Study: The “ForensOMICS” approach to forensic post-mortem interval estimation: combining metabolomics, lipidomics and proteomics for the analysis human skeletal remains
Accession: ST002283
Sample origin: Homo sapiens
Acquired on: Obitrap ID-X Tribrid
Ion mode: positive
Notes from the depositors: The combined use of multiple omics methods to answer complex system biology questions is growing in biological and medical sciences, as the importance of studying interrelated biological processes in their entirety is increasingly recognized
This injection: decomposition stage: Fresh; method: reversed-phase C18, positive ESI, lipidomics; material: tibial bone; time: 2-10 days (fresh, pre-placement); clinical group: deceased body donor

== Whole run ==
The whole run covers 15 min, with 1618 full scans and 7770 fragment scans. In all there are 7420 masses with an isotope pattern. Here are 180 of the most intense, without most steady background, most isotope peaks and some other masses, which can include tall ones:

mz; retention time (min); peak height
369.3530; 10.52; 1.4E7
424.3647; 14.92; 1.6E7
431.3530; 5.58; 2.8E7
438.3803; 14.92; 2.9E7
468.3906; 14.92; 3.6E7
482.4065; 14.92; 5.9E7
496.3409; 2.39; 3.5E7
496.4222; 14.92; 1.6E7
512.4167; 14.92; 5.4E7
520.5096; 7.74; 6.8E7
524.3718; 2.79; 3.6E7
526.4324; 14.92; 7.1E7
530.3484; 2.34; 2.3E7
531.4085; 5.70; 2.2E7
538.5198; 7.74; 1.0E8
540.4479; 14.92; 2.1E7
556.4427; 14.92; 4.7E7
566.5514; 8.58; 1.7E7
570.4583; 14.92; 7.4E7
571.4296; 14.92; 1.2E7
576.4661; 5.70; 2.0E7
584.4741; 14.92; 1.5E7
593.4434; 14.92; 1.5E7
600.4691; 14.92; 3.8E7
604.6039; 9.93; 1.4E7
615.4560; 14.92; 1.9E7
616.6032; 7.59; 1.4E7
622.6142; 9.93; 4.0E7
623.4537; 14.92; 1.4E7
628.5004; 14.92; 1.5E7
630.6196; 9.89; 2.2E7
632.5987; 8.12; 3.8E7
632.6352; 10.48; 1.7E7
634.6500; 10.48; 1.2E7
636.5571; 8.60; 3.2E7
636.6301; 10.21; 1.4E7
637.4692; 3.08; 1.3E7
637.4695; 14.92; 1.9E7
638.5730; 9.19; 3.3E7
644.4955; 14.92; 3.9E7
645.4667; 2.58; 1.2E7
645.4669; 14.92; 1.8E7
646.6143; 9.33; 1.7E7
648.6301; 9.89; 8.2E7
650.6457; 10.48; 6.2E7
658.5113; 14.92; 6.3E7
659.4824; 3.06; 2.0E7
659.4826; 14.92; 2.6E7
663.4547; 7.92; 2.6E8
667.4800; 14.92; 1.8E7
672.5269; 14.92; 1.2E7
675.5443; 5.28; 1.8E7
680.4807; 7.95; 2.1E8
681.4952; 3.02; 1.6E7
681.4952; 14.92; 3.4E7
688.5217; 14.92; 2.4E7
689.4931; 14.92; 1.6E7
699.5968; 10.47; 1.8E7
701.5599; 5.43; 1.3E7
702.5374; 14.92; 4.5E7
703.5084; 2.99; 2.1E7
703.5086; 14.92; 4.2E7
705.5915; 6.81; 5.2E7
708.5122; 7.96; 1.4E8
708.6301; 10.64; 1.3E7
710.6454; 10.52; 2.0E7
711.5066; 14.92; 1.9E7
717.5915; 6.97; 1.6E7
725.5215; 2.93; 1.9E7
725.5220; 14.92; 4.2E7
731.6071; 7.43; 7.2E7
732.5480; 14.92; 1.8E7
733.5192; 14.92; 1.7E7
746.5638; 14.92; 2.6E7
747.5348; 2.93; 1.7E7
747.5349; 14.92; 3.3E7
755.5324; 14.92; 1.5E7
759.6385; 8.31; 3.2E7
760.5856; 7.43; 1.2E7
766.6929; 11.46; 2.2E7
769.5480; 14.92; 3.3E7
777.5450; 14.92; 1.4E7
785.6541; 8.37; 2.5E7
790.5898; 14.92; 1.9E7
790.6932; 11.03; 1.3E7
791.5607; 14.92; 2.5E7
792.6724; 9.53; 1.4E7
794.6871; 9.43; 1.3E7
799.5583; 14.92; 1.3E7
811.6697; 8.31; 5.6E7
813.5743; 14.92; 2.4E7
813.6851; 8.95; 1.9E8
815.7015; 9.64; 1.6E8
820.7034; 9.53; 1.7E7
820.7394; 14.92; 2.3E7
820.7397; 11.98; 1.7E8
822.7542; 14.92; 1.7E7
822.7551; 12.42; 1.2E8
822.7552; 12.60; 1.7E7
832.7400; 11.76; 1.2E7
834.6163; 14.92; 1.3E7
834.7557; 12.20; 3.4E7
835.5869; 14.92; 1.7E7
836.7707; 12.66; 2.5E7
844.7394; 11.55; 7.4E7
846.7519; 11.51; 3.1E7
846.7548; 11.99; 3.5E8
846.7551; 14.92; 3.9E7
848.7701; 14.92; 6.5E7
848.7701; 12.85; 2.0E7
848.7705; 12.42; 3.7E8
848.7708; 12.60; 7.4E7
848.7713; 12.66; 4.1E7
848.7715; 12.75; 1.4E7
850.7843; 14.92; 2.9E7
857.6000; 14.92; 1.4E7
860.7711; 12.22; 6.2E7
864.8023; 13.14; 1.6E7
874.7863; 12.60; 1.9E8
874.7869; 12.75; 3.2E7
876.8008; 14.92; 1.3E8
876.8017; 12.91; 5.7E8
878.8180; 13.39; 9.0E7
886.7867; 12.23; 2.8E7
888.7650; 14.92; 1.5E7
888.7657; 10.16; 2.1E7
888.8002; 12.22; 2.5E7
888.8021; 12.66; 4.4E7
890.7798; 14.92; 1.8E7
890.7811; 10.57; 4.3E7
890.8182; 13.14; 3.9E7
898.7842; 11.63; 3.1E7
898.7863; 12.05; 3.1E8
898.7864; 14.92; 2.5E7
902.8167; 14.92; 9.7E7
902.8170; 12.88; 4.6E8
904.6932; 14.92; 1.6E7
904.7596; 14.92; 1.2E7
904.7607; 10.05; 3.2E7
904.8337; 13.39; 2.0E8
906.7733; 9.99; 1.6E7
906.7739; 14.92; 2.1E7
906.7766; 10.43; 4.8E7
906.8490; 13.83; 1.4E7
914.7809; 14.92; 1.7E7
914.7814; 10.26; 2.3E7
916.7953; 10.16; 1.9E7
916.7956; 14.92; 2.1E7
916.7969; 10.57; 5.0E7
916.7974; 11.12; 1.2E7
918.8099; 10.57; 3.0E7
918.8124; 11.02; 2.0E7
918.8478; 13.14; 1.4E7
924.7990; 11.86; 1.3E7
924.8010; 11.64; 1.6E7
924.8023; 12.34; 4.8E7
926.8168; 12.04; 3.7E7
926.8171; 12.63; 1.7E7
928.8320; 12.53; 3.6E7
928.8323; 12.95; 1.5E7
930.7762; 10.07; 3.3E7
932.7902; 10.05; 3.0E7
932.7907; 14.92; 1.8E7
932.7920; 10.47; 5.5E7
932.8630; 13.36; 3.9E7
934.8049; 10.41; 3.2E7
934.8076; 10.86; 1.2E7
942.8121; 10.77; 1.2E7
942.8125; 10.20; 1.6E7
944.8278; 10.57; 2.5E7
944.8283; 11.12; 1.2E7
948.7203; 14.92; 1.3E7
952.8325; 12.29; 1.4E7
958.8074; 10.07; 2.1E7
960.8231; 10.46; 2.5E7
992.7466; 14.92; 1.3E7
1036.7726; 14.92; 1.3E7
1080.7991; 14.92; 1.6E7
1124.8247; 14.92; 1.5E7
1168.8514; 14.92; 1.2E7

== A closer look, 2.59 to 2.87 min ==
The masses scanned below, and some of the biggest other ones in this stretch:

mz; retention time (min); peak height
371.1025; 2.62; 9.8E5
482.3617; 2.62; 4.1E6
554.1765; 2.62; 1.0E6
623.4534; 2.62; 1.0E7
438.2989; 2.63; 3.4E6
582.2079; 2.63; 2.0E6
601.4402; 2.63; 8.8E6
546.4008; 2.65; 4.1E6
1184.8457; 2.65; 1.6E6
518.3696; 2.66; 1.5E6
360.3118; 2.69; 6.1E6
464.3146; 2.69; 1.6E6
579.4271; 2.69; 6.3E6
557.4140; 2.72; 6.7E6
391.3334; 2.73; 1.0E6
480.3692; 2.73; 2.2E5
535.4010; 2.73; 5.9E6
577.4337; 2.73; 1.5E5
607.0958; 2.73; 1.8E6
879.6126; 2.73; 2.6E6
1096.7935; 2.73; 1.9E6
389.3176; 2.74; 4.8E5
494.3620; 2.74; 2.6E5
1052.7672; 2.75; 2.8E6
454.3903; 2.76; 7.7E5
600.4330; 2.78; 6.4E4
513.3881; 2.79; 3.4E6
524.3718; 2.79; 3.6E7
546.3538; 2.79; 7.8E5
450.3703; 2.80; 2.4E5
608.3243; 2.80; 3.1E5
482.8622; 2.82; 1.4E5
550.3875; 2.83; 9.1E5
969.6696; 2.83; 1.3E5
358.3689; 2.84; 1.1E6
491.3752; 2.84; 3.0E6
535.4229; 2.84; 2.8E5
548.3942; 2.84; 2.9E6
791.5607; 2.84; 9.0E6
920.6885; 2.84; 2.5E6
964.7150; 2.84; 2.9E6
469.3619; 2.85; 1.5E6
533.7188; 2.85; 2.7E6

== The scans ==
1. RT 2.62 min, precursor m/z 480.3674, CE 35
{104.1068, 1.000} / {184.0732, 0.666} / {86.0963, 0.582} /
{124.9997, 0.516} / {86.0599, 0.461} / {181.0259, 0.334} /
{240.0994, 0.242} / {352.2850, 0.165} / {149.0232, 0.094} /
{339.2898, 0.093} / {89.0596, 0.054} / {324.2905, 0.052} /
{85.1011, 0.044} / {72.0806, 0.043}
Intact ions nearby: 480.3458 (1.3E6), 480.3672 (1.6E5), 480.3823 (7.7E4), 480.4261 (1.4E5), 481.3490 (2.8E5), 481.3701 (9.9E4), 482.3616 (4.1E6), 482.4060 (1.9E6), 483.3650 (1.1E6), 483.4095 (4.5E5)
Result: Fragments with one fitting formula: 104.1068 C5H14NO+, 89.0596 C4H9O2+, 86.0963 C5H12N+, 86.0599 C4H8NO+. Commonly read as 104.1068 (choline), though other structures fit. The spectrum may be mixed.

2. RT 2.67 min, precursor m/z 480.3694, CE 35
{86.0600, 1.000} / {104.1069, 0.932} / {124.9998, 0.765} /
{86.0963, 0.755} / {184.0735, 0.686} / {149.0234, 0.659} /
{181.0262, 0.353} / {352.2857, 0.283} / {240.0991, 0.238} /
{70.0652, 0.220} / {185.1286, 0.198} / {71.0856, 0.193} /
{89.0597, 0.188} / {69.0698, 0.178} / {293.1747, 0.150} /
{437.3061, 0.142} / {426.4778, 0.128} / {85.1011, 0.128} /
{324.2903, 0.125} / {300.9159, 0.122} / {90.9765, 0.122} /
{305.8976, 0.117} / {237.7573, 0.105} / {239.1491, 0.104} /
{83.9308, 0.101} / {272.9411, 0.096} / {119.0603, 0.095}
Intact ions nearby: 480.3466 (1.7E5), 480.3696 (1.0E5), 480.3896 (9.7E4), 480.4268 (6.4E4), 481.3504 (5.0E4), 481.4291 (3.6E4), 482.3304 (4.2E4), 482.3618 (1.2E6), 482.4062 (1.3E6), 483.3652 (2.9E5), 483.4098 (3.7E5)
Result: Fragments with one fitting formula: 119.0603 C7H7N2+, 104.1069 C5H14NO+, 89.0597 C4H9O2+, 86.0963 C5H12N+, 86.0600 C4H8NO+, 85.1011 C6H13+, 71.0856 C5H11+, 70.0652 C4H8N+, 69.0698 C5H9+. Commonly read as 104.1069 (choline), 89.0597 (polyethylene glycol unit), 70.0652 (proline immonium), though other structures fit. The spectrum may be mixed.

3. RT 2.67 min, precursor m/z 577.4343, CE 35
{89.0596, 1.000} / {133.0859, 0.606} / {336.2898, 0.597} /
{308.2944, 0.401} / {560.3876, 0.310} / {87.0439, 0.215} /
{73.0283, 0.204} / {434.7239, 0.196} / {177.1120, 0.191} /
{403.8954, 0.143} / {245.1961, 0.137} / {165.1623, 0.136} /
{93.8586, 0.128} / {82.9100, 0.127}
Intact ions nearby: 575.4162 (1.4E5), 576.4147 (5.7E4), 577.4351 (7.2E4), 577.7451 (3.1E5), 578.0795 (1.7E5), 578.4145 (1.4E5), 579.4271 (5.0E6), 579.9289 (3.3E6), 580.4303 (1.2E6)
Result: Fragments with one fitting formula: 89.0596 C4H9O2+, 87.0439 C4H7O2+, 73.0283 C3H5O2+. Commonly read as 89.0596 (polyethylene glycol unit), though other structures fit. Tentative formulas, best first: C30H62N2O6P+, score 0.10. The spectrum may be mixed.

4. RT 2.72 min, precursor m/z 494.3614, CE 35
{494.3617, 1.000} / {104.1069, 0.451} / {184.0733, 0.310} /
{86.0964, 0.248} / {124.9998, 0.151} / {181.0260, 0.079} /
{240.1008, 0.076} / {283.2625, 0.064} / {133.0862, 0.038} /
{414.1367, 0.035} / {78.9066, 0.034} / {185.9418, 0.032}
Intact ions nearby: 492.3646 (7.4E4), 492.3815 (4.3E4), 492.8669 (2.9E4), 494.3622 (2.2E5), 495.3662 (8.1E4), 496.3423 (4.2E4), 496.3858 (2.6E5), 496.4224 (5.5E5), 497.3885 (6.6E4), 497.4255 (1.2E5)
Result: Probably LPC O-17:1, C25H52NO6P, as [M+H]+.
Peak assignments:
86.0964 C5H12N+
104.1069 C5H14NO+
124.9998 C2H6O4P+
181.0260 C5H10O5P+
184.0733 C5H15NO4P+
283.2625 C18H35O2+
494.3617 precursor

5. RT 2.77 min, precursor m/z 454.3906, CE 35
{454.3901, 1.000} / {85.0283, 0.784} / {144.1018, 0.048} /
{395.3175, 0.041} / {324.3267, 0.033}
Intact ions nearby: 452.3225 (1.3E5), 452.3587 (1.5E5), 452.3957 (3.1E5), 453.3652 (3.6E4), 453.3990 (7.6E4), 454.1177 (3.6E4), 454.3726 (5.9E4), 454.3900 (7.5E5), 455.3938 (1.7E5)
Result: Fragments are those of a acylcarnitine. Mass fits CAR 20:1, C27H51NO4, as [M+H]+. Double-bond position and branching are not determined.
Peak assignments:
85.0283 C4H5O2+
144.1018 C7H14NO2+
324.3267 C21H42NO+
454.3901 precursor

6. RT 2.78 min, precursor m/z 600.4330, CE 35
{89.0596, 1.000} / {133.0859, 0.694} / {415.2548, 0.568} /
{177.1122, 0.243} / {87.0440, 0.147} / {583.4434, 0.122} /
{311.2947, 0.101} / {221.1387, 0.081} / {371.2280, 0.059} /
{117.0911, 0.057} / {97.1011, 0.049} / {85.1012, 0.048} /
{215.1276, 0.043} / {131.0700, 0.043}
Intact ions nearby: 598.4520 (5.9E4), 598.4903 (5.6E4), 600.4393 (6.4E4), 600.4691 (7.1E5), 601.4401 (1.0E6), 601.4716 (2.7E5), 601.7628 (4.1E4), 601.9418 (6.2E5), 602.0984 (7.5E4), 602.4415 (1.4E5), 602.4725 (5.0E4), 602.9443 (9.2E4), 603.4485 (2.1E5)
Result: Likely formula C29H58O11 ([M+NH4]+, ion C29H62NO11+).
Peak assignments:
85.1012 C6H13+
87.0440 C4H7O2+
89.0596 C4H9O2+
97.1011 C7H13+
117.0911 C6H13O2+
131.0700 C6H11O3+
177.1122 C8H17O4+
215.1276 C11H19O4+
221.1387 C10H21O5+
311.2947 C20H39O2+
371.2280 C16H35O9+
415.2548 C18H39O10+
Structure candidates for C29H58O11 [M+NH4]+, most likely first:
CCCCCCCCCCCOCCOCCOCCOCCOCCOCCOCCOCCOCC(=O)O (in silico), p=0.15
CCCCCCCCCCC(=O)OCCOCCOCCOCCOCCOCCOCCOCCOCCO (in silico), p=0.04
not listed, p=0.81

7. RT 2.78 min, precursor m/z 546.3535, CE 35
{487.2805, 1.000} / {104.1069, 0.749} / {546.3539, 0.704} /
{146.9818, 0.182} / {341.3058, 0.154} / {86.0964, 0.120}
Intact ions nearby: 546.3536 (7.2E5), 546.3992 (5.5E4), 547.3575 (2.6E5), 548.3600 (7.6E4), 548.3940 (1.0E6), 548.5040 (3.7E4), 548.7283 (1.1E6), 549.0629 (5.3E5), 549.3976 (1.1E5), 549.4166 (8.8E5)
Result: C26H54NO7P, seen as [M+Na]+: LPC 18:0.
Peak assignments:
86.0964 C5H12N+
104.1069 C5H14NO+
146.9818 C2H5NaO4P+
341.3058 C21H41O3+
487.2805 C23H45NaO7P+ (loss of C3H9N)
546.3539 precursor

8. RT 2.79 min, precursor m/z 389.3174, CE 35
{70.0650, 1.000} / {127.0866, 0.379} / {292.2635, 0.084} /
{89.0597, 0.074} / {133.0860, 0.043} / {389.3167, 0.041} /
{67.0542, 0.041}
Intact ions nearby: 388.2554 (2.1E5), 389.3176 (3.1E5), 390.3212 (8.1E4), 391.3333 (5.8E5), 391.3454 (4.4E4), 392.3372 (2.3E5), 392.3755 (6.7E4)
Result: Fragments with one fitting formula: 127.0866 C6H11N2O+, 89.0597 C4H9O2+, 70.0650 C4H8N+. Commonly read as 70.0650 (proline immonium), though other structures fit. Tentative formulas, best first: C24H41N2O2+, score 0.45.

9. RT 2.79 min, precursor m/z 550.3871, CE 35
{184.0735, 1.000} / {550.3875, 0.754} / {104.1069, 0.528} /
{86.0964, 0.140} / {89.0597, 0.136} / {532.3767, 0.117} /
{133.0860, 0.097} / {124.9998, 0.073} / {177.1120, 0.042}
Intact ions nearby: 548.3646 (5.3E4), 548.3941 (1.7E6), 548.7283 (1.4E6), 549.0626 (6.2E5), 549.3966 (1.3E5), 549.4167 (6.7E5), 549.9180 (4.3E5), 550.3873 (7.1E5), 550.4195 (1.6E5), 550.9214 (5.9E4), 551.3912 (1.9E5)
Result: LPC 20:1, C28H56NO7P, [M+H]+; lysophosphatidylcholine by its class-specific fragments. Double-bond position and branching are not determined.
Peak assignments:
86.0964 C5H12N+
104.1069 C5H14NO+
124.9998 C2H6O4P+
184.0735 C5H15NO4P+
532.3767 C28H55NO6P+ (loss of H2O)
550.3875 precursor

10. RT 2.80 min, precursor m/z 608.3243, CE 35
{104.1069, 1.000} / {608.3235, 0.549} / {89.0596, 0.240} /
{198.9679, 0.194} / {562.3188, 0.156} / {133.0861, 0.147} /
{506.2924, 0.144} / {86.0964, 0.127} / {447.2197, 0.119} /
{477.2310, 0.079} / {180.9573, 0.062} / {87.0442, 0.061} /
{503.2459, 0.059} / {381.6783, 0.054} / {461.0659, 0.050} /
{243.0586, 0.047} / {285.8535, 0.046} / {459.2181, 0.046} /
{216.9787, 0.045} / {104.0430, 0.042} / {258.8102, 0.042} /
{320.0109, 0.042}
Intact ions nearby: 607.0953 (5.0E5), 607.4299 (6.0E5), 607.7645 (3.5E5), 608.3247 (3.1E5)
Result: Fragments with one fitting formula: 104.1069 C5H14NO+, 89.0596 C4H9O2+, 87.0442 C4H7O2+, 86.0964 C5H12N+. Commonly read as 104.1069 (choline), 89.0596 (polyethylene glycol unit), though other structures fit. The spectrum may be mixed.

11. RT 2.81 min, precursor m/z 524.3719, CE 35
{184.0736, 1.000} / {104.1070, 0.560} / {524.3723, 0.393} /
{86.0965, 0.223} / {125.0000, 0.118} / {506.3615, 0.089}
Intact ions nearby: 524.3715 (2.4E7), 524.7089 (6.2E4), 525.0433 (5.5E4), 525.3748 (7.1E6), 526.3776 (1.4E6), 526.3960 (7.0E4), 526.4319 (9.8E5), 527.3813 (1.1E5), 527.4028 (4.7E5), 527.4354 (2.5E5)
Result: Comes out with scan 7, and the two masses fit one molecule, C26H54NO7P, as [M+Na]+ there and [M+H]+ here. Level 3: LPC 18:0 | C26H54NO7P | [M+H]+. Branching and the place of the chain on the backbone are not determined.
Peak assignments:
86.0965 C5H12N+
104.1070 C5H14NO+
125.0000 C2H6O4P+
184.0736 C5H15NO4P+
506.3615 C26H53NO6P+ (loss of H2O)
524.3723 precursor

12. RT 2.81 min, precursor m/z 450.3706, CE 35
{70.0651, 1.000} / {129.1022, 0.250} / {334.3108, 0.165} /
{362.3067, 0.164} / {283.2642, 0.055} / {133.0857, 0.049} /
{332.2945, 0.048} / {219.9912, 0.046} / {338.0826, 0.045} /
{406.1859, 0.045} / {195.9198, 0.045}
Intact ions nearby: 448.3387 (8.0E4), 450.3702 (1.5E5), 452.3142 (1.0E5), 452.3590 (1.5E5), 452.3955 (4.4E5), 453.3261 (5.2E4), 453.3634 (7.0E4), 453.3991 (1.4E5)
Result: Fragments with one fitting formula: 129.1022 C6H13N2O+, 70.0651 C4H8N+. Commonly read as 70.0651 (proline immonium), though other structures fit. Tentative formulas, best first: C24H53NO4P+, score 0.12; C26H48N3O3+, score 0.10.

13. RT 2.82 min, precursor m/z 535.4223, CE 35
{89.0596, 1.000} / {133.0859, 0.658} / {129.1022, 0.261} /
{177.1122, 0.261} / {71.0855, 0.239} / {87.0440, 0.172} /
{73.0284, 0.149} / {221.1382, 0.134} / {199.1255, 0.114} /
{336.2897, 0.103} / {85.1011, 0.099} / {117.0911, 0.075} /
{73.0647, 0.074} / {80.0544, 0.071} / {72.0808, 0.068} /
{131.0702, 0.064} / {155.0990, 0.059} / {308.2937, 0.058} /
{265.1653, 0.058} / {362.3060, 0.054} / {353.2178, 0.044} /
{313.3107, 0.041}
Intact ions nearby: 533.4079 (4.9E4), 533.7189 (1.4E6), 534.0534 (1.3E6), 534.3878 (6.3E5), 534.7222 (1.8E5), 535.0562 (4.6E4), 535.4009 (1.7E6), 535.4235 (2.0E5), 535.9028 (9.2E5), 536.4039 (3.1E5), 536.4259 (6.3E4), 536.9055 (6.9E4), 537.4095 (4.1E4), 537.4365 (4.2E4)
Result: Fragments with one fitting formula: 131.0702 C6H11O3+, 129.1022 C6H13N2O+, 117.0911 C6H13O2+, 89.0596 C4H9O2+, 87.0440 C4H7O2+, 85.1011 C6H13+, 73.0647 C4H9O+, 73.0284 C3H5O2+, 72.0808 C4H10N+, 71.0855 C5H11+. Commonly read as 89.0596 (polyethylene glycol unit), though other structures fit. The spectrum may be mixed.

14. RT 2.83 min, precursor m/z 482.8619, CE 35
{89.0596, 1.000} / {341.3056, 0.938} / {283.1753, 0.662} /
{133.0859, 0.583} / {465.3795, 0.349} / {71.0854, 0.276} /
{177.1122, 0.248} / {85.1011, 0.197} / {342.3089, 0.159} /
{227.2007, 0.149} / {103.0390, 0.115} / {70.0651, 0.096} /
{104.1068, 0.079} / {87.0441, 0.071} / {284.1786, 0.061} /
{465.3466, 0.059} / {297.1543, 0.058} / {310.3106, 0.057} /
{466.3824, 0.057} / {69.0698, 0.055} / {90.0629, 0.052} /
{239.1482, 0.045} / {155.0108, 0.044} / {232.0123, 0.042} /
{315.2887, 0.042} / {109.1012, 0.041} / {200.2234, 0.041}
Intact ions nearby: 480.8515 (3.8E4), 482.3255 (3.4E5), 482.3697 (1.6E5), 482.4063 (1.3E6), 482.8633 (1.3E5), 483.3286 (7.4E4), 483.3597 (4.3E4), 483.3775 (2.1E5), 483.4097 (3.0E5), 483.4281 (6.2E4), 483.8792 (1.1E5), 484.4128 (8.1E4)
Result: Fragments with one fitting formula: 104.1068 C5H14NO+, 103.0390 C4H7O3+, 89.0596 C4H9O2+, 87.0441 C4H7O2+, 85.1011 C6H13+, 71.0854 C5H11+, 70.0651 C4H8N+, 69.0698 C5H9+. Commonly read as 89.0596 (polyethylene glycol unit), though other structures fit. The spectrum may be mixed.

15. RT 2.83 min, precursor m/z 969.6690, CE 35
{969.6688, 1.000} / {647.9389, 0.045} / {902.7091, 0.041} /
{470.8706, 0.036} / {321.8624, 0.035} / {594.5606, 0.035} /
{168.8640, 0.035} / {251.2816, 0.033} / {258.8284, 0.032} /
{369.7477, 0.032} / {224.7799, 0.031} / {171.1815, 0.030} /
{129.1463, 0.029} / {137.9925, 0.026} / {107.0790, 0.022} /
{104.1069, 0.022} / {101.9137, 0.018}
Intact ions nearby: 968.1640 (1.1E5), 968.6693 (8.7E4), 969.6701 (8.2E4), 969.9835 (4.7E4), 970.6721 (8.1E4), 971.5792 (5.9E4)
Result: Ion formula C48H98NaO17+; adduct and structure open. This ion alone may not settle the call.

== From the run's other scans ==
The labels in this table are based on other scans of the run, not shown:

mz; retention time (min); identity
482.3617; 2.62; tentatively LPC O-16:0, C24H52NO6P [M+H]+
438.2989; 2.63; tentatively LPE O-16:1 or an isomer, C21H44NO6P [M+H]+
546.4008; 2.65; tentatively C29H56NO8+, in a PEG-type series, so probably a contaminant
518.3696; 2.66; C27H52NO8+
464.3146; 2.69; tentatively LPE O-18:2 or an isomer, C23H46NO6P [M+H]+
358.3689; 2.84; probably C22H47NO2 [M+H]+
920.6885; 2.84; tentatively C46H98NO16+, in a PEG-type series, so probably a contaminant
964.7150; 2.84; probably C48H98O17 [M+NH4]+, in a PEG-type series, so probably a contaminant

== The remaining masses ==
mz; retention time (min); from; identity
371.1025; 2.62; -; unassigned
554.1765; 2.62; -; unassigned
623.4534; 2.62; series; probably a PEG-type polymer or detergent, one of a series 44.026 Da apart in neutral mass
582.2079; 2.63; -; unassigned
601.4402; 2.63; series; probably a PEG-type polymer or detergent, one of a series 44.026 Da apart in neutral mass
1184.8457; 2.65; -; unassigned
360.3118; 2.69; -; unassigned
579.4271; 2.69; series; probably a PEG-type polymer or detergent, one of a series 44.026 Da apart in neutral mass
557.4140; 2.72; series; probably a PEG-type polymer or detergent, one of a series 44.026 Da apart in neutral mass
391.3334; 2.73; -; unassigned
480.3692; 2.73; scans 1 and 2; unassigned
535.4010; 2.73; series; probably a PEG-type polymer or detergent, one of a series 44.026 Da apart in neutral mass
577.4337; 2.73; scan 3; unassigned
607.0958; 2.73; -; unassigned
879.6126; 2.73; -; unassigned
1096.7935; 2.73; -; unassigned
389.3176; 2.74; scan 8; unassigned
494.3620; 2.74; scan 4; likely LPC O-17:1, C25H52NO6P [M+H]+
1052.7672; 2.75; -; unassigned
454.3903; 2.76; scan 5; CAR 20:1, C27H51NO4 [M+H]+
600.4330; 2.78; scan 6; probably C29H58O11 [M+NH4]+
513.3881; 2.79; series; probably a PEG-type polymer or detergent, one of a series 44.026 Da apart in neutral mass
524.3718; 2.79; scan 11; LPC 18:0, C26H54NO7P [M+H]+
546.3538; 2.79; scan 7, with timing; probably [M+Na]+ of the molecule that gives 524.3718 (LPC 18:0)
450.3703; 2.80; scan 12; unassigned
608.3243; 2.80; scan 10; unassigned
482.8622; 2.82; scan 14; unassigned
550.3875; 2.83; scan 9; LPC 20:1, C28H56NO7P [M+H]+
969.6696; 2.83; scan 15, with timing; probably [M+Na]+ of the molecule that gives 964.7150 (C48H98O17), in a PEG-type series, so probably a contaminant
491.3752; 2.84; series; probably a PEG-type polymer or detergent, one of a series 44.026 Da apart in neutral mass
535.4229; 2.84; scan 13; unassigned
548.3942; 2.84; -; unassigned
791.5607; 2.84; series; probably a PEG-type polymer or detergent, one of a series 44.026 Da apart in neutral mass
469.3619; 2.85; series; probably a PEG-type polymer or detergent, one of a series 44.026 Da apart in neutral mass
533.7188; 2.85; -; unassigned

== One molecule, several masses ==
- At 2.79 min, 2 masses probably come from one molecule, LPC 18:0 (C26H54NO7P): 524.3718 [M+H]+ and 546.3538 [M+Na]+.
- At 2.84 min, 2 masses probably come from one molecule, C48H98O17, in a PEG-type series, so probably a contaminant: 964.7150 [M+NH4]+ and 969.6696 [M+Na]+.